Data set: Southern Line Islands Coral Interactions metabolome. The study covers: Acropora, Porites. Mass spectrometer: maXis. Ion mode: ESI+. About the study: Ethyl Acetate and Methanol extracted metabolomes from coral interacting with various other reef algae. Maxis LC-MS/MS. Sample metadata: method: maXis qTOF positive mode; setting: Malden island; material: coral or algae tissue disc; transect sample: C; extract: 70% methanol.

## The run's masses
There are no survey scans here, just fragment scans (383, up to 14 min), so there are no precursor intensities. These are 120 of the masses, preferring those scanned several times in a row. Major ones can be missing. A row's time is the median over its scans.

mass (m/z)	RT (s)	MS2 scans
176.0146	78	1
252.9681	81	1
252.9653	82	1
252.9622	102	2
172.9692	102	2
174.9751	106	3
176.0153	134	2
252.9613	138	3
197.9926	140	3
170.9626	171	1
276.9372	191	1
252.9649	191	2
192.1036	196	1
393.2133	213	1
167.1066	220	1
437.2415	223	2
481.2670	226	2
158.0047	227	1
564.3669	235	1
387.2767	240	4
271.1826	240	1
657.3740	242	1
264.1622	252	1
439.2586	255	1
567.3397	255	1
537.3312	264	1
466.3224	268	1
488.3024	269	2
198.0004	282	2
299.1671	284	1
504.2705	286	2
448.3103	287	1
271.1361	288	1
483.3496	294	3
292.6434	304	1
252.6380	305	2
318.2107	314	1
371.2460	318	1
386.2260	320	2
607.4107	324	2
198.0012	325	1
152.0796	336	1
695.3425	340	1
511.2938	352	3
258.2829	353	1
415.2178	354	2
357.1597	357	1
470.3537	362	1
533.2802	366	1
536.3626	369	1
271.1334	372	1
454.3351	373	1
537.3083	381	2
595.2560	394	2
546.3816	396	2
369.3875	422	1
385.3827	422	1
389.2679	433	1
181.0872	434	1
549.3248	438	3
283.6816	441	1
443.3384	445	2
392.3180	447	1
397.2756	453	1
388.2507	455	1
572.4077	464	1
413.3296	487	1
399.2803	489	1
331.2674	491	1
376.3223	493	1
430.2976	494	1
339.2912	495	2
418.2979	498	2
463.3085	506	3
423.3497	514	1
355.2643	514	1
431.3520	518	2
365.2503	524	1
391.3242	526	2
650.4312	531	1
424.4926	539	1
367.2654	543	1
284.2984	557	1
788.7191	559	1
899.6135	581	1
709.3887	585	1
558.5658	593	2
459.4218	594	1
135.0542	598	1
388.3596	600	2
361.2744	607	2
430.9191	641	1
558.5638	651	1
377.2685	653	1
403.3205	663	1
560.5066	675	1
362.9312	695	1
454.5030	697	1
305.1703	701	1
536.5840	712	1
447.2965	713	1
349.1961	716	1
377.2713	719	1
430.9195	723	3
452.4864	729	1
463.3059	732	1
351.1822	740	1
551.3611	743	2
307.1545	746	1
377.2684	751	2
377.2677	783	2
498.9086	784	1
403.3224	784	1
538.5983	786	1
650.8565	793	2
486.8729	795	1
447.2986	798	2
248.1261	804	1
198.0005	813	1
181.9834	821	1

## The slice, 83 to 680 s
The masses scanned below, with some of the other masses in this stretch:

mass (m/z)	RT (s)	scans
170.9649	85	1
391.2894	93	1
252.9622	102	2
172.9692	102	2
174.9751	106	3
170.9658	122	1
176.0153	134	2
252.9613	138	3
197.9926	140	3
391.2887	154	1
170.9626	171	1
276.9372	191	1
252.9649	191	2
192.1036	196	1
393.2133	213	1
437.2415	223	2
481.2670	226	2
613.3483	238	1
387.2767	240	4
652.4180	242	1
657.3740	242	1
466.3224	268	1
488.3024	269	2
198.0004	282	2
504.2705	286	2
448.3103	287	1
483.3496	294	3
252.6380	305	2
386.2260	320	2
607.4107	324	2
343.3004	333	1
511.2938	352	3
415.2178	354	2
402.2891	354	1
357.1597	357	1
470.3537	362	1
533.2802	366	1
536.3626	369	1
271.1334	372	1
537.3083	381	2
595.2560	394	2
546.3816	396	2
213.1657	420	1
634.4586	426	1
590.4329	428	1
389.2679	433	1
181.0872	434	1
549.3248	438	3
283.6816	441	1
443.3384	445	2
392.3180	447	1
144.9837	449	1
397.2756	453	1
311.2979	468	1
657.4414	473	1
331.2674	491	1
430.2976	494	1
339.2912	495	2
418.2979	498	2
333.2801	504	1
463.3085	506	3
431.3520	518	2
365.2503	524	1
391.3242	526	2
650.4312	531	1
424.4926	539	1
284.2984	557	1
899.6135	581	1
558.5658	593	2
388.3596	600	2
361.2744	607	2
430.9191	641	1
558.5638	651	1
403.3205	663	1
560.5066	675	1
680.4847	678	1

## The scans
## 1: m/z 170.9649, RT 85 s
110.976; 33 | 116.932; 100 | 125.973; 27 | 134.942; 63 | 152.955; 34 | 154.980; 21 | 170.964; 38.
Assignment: Ion formula probably C3H8BrO3+.

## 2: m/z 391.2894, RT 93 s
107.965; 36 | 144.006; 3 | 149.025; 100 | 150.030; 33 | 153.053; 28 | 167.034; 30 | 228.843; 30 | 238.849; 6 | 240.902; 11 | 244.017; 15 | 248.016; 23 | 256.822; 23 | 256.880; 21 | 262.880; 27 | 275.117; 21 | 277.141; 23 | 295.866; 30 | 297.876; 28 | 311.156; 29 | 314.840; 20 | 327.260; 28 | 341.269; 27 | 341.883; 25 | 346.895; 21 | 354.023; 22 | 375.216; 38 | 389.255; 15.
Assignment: Ion formula probably C24H39O4+. A better scan would help confirm this. Some main peaks are unassigned, so the spectrum may be mixed.

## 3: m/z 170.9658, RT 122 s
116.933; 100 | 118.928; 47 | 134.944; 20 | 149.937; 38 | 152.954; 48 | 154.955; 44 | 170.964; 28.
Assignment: Likely inorganic or metal-containing ion. A better scan would help confirm this.

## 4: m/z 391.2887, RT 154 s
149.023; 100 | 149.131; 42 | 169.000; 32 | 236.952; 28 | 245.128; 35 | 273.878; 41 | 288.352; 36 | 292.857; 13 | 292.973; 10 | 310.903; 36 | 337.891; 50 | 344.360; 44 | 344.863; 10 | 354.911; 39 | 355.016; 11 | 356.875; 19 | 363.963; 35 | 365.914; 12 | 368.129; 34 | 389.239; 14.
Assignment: Ion formula probably C24H39O4+. A better scan would help confirm this. Some main peaks are unassigned, so the spectrum may be mixed.

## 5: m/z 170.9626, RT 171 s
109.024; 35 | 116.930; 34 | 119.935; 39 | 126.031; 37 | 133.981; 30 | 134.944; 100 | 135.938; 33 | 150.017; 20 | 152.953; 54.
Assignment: Likely inorganic or metal-containing ion. A better scan would help confirm this.

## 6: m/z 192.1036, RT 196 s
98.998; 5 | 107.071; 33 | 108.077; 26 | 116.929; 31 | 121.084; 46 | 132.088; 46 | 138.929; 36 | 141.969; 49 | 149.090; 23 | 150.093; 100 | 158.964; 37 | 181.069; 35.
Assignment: Ion formula probably C11H14NO2+. A better scan would help confirm this. Some main peaks are unassigned, so the spectrum may be mixed.

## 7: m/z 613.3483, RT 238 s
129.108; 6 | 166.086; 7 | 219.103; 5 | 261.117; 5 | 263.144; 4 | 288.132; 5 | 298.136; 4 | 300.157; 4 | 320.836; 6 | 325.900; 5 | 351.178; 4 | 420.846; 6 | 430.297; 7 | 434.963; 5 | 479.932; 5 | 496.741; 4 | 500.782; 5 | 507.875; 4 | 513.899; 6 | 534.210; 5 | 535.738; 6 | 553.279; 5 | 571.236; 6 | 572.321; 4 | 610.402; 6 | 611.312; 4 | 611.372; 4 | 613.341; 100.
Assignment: Ion formula probably C26H54NaO14+. This ion alone may not settle the call.

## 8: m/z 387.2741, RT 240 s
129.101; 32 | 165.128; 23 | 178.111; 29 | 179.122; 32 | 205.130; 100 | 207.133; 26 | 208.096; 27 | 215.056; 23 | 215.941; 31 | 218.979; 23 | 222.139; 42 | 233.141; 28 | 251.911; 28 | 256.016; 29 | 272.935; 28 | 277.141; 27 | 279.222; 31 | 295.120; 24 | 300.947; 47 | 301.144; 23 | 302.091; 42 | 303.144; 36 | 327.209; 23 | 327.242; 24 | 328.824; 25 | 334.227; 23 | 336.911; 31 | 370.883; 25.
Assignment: The ion is C20H36N4NaO2+. A better scan would help confirm this. Some main peaks are unassigned, so the spectrum may be mixed.

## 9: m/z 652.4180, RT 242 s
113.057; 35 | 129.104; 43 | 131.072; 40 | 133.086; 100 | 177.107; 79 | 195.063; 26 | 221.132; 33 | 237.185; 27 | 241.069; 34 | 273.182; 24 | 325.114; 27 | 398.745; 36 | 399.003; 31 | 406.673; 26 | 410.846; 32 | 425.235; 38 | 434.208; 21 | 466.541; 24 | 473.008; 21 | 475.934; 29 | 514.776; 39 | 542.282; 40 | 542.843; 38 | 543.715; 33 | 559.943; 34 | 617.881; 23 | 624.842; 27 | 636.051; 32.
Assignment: Ion formula probably C28H62NO15+. A better scan would help confirm this. Some main peaks are unassigned, so the spectrum may be mixed.

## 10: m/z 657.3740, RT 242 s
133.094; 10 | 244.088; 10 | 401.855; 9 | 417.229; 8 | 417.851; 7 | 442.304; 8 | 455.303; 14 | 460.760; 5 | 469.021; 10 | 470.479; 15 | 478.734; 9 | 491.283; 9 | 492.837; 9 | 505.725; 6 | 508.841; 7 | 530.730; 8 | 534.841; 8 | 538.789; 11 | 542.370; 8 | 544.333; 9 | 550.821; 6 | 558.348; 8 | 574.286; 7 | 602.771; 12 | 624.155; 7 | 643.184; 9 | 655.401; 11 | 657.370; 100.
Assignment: Ion formula probably C28H58NaO15+. This ion alone may not settle the call.

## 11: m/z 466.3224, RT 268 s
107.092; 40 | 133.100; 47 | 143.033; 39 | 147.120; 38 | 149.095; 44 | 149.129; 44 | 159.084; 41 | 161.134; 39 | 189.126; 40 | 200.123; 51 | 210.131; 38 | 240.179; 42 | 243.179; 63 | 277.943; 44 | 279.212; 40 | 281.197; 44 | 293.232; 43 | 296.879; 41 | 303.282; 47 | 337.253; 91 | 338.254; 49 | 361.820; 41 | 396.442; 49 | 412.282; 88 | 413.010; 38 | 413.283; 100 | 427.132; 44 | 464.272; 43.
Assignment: Ion formula probably C26H44NO6+. A better scan would help confirm this. Some main peaks are unassigned, so the spectrum may be mixed.

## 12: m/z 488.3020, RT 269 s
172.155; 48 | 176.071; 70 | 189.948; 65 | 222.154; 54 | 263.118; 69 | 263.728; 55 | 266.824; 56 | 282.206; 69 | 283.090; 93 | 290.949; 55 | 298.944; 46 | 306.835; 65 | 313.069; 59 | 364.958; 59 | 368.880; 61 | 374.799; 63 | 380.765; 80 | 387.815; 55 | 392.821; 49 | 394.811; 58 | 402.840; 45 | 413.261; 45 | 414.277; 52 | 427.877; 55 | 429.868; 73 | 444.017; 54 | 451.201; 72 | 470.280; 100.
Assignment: Ion formula probably C26H43NNaO6+. This ion alone may not settle the call. Some main peaks are unassigned, so the spectrum may be mixed.

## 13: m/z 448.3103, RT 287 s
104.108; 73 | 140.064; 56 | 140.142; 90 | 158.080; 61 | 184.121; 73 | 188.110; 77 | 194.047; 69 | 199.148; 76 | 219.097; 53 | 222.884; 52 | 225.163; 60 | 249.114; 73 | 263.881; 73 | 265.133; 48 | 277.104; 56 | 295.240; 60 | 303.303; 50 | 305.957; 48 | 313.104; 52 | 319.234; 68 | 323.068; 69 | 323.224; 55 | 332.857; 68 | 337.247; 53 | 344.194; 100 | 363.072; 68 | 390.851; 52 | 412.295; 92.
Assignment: Ion formula probably C26H42NO5+. This ion alone may not settle the call.

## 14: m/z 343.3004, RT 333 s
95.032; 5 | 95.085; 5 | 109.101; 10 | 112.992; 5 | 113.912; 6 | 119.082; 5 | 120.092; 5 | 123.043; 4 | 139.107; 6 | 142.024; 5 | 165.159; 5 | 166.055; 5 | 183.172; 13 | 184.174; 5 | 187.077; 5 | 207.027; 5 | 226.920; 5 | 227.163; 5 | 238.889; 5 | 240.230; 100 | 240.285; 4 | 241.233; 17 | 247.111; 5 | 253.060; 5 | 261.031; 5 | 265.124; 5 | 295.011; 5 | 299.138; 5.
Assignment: Ion formula probably C19H39N2O3+. A better scan would help confirm this.
Peaks: 240.230 C15H30NO+ loss of C4H9NO2 | 227.163 C13H23O3+ loss of C6H16N2 | 123.043 C7H7O2+ | 119.082 C4H11N2O2+ | 109.101 C8H13+ | 95.085 C7H11+

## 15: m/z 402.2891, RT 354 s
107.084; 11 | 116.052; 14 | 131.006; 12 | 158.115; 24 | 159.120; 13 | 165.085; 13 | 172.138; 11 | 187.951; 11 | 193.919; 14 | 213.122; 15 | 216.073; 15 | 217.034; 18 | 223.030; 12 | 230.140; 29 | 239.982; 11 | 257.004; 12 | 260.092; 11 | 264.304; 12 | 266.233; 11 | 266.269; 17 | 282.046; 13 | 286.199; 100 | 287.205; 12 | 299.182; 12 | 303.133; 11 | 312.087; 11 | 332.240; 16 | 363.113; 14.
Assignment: Ion formula probably C21H40NO6+. A better scan would help confirm this. Some main peaks are unassigned, so the spectrum may be mixed.

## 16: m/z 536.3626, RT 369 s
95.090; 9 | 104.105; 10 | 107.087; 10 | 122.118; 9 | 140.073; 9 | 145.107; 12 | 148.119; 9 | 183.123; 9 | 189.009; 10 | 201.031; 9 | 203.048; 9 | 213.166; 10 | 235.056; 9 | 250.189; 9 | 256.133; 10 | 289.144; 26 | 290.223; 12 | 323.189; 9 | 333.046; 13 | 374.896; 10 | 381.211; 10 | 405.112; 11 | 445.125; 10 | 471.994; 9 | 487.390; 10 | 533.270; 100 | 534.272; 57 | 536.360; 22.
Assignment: Ion formula probably C30H50NO7+. This spectrum alone may not be enough to confirm it. Some main peaks are unassigned, so the spectrum may be mixed.

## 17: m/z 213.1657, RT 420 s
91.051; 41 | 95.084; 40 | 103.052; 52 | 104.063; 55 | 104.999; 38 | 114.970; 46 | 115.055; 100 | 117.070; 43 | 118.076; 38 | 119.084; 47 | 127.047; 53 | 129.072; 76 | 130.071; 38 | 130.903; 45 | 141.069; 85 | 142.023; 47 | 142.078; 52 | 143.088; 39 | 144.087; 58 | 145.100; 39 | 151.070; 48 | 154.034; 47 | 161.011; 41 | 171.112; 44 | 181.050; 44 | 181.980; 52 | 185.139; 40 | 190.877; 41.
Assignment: Ion formula probably C16H21+. Some main peaks are unassigned, so the spectrum may be mixed.

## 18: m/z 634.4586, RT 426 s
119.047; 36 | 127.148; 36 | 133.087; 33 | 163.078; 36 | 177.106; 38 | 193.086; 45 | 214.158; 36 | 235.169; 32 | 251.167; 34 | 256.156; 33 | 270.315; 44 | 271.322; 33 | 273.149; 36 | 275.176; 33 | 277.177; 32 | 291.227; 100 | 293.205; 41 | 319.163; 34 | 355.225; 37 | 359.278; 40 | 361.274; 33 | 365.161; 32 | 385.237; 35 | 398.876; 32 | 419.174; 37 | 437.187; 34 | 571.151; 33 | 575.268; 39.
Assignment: Ion formula probably C33H64NO10+. A better scan would help confirm this. Some main peaks are unassigned, so the spectrum may be mixed.

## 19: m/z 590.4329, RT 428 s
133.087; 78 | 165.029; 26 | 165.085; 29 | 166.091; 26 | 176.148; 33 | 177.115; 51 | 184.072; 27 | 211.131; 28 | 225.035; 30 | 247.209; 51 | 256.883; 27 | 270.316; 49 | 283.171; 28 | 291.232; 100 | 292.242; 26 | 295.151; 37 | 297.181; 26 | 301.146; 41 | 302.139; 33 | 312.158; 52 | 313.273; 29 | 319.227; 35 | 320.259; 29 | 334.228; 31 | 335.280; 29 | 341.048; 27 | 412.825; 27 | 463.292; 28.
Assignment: Ion formula probably C31H60NO9+. A better scan would help confirm this.
Peaks: 463.292 C23H43O9+ loss of C8H17N | 335.280 C18H39O5+ | 320.259 C20H34NO2+ | 319.227 C20H31O3+ | 313.273 C19H37O3+ | 312.158 C19H22NO3+ | 302.139 C17H20NO4+ | 291.232 C19H31O2+ | 283.171 C19H23O2+ | 270.316 C18H40N+ | 211.131 C12H19O3+

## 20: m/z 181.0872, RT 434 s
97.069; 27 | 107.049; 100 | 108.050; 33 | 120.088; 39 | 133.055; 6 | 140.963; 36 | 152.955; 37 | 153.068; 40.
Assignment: Ion formula probably C10H13O3+. Some main peaks are unassigned, so the spectrum may be mixed.

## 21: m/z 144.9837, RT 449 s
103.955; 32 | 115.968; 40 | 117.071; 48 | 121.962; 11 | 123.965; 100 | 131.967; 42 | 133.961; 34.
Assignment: Ion formula probably C5H2N2NaS+. This spectrum alone may not be enough to confirm it. Some main peaks are unassigned, so the spectrum may be mixed.

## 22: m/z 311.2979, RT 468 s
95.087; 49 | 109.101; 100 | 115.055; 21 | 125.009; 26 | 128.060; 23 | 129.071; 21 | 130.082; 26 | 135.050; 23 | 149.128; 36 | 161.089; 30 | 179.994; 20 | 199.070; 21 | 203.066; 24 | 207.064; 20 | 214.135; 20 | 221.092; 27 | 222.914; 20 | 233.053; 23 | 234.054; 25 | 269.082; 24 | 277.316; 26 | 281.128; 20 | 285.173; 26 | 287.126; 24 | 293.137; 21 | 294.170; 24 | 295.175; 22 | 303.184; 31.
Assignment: Ion formula probably C20H39O2+. A better scan would help confirm this. Some main peaks are unassigned, so the spectrum may be mixed.

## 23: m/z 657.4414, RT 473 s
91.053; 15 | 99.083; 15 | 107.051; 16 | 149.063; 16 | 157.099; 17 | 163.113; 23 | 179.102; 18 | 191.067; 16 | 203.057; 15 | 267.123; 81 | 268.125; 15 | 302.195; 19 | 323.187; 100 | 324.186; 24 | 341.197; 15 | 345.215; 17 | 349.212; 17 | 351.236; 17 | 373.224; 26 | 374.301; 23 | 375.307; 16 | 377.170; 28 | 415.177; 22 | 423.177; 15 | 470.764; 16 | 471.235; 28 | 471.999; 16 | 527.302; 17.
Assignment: [M+H]+ of C39H60O8; best candidate, uncertain: CC(C)(C)c1cc(CCC(=O)OCC(CO)(CO)COC(=O)CCc2cc(C(C)(C)C)c(O)c(C(C)(C)C)c2)cc(C(C)(C)C)c1O. Class: Benzene and substituted derivatives. A better scan would help confirm this.
Peaks: 527.302 C31H43O7+ loss of C8H18O | 471.235 C27H35O7+ loss of C12H26O | 415.177 C23H27O7+ | 373.224 C19H33O7+ | 351.236 C17H35O7+ | 341.197 C18H29O6+ | 323.187 C18H27O5+ | 267.123 C14H19O5+ | 203.057 C8H11O6+ | 163.113 C11H15O+ | 157.099 C12H13+ | 107.051 C7H7O+ | 91.053 C7H7+
Chance of each structure for C39H60O8 [M+H]+: CC(C)(C)c1cc(CCC(=O)OCC(CO)(CO)COC(=O)CCc2cc(C(C)(C)C)c(O)c(C(C)(C)C)c2)cc(C(C)(C)C)c1O 51% | CC(C)(C)c1cc(CCC(=O)OCC(C)(COC(=O)CCc2cc(C(C)(C)C)c(O)c(C(C)(C)C)c2)C(O)O)cc(C(C)(C)C)c1O 5% | something else 44%

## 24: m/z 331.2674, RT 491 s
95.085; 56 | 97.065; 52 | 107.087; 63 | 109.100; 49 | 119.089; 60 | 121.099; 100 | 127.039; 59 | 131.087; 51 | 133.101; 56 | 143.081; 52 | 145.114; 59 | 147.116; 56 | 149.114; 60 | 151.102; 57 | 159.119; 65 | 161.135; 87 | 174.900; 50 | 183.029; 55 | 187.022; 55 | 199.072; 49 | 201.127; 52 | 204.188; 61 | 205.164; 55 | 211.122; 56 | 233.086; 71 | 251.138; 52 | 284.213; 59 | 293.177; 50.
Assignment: Ion formula probably C22H35O2+. A better scan would help confirm this. Some main peaks are unassigned, so the spectrum may be mixed.

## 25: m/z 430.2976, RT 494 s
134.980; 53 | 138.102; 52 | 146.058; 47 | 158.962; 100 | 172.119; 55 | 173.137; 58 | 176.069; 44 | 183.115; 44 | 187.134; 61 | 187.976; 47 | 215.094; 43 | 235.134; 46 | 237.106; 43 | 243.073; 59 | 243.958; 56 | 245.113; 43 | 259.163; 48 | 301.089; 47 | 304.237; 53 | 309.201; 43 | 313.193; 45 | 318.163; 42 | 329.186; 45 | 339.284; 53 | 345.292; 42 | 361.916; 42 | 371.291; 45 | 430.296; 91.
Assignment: Ion formula probably C24H41NNaO4+. This ion alone may not settle the call.

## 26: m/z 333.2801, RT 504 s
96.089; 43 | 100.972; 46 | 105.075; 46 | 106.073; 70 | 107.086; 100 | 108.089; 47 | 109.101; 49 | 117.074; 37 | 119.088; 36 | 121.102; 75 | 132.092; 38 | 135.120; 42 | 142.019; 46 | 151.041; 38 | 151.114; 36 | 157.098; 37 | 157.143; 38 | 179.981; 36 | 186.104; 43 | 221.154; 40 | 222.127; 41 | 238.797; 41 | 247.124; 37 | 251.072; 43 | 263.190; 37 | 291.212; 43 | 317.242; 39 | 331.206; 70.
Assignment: Ion formula probably C22H37O2+. Some main peaks are unassigned, so the spectrum may be mixed.

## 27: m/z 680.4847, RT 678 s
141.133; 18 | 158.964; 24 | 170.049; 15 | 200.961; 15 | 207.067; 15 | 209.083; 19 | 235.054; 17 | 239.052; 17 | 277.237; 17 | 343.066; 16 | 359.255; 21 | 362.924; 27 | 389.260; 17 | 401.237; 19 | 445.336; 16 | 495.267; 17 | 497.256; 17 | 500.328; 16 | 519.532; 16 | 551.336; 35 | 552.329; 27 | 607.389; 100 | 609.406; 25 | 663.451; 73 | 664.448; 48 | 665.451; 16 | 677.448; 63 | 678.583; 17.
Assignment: Ion formula probably C42H67NO4P+. This spectrum alone may not be enough to confirm it.
Peaks: 664.448 C41H63NO4P+ loss of CH4 | 663.451 C42H64O4P+ loss of NH3 | 609.406 C38H58O4P+ loss of C4H9N | 607.389 C38H56O4P+ loss of C4H11N | 552.329 C33H47NO4P+ loss of C9H20 | 500.328 C30H47NO3P+ loss of C12H20O | 495.267 C30H40O4P+ loss of C12H27N

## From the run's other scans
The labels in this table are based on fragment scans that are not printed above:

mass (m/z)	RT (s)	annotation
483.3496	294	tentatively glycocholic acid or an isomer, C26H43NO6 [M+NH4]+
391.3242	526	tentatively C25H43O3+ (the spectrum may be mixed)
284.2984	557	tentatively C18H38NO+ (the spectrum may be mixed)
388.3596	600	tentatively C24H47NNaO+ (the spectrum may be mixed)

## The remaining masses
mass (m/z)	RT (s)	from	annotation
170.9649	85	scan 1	tentatively C3H8BrO3+
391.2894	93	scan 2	tentatively C24H39O4+ (the spectrum may be mixed)
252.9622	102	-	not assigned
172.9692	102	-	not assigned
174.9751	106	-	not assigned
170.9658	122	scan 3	probably an inorganic or metal-containing ion
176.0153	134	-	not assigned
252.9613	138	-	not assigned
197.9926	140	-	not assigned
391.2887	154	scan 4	tentatively C24H39O4+ (the spectrum may be mixed)
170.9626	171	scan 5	probably an inorganic or metal-containing ion
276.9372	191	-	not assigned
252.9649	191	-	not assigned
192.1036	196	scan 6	tentatively C11H14NO2+ (the spectrum may be mixed)
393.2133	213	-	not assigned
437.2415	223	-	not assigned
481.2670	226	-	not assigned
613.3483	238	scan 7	tentatively C26H54NaO14+
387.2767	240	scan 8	probably C20H36N4NaO2+ (the spectrum may be mixed)
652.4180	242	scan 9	tentatively C28H62NO15+ (the spectrum may be mixed)
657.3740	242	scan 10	tentatively C28H58NaO15+
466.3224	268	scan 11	tentatively C26H44NO6+ (the spectrum may be mixed)
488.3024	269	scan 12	tentatively C26H43NNaO6+ (the spectrum may be mixed)
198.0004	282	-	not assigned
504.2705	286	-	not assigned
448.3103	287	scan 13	tentatively C26H42NO5+
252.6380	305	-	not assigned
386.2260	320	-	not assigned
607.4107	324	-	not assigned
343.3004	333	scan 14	tentatively C19H39N2O3+
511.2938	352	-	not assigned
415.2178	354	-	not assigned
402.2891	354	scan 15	tentatively C21H40NO6+ (the spectrum may be mixed)
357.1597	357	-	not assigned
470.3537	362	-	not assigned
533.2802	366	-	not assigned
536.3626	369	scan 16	tentatively C30H50NO7+ (the spectrum may be mixed)
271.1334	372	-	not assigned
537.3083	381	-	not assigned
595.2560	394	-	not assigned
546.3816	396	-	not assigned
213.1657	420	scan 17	tentatively C16H21+ (the spectrum may be mixed)
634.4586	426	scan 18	tentatively C33H64NO10+ (the spectrum may be mixed)
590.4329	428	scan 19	tentatively C31H60NO9+
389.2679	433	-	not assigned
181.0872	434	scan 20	tentatively C10H13O3+ (the spectrum may be mixed)
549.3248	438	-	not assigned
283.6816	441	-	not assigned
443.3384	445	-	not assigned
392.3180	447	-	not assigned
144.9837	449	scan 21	tentatively C5H2N2NaS+ (the spectrum may be mixed)
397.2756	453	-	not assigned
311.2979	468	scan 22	tentatively C20H39O2+ (the spectrum may be mixed)
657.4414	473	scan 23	tentatively CC(C)(C)c1cc(CCC(=O)OCC(CO)(CO)COC(=O)CCc2cc(C(C)(C)C)c(O)c(C(C)(C)C)c2)cc(C(C)(C)C)c1O, C39H60O8 [M+H]+, usually a lab contaminant
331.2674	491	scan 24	tentatively C22H35O2+ (the spectrum may be mixed)
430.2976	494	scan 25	tentatively C24H41NNaO4+
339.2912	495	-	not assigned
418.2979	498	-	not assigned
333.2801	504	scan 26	tentatively C22H37O2+ (the spectrum may be mixed)
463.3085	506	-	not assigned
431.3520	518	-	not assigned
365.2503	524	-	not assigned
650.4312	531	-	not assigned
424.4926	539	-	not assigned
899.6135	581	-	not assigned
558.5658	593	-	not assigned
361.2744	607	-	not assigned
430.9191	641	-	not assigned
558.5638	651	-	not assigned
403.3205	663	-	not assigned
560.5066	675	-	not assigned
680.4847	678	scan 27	tentatively C42H67NO4P+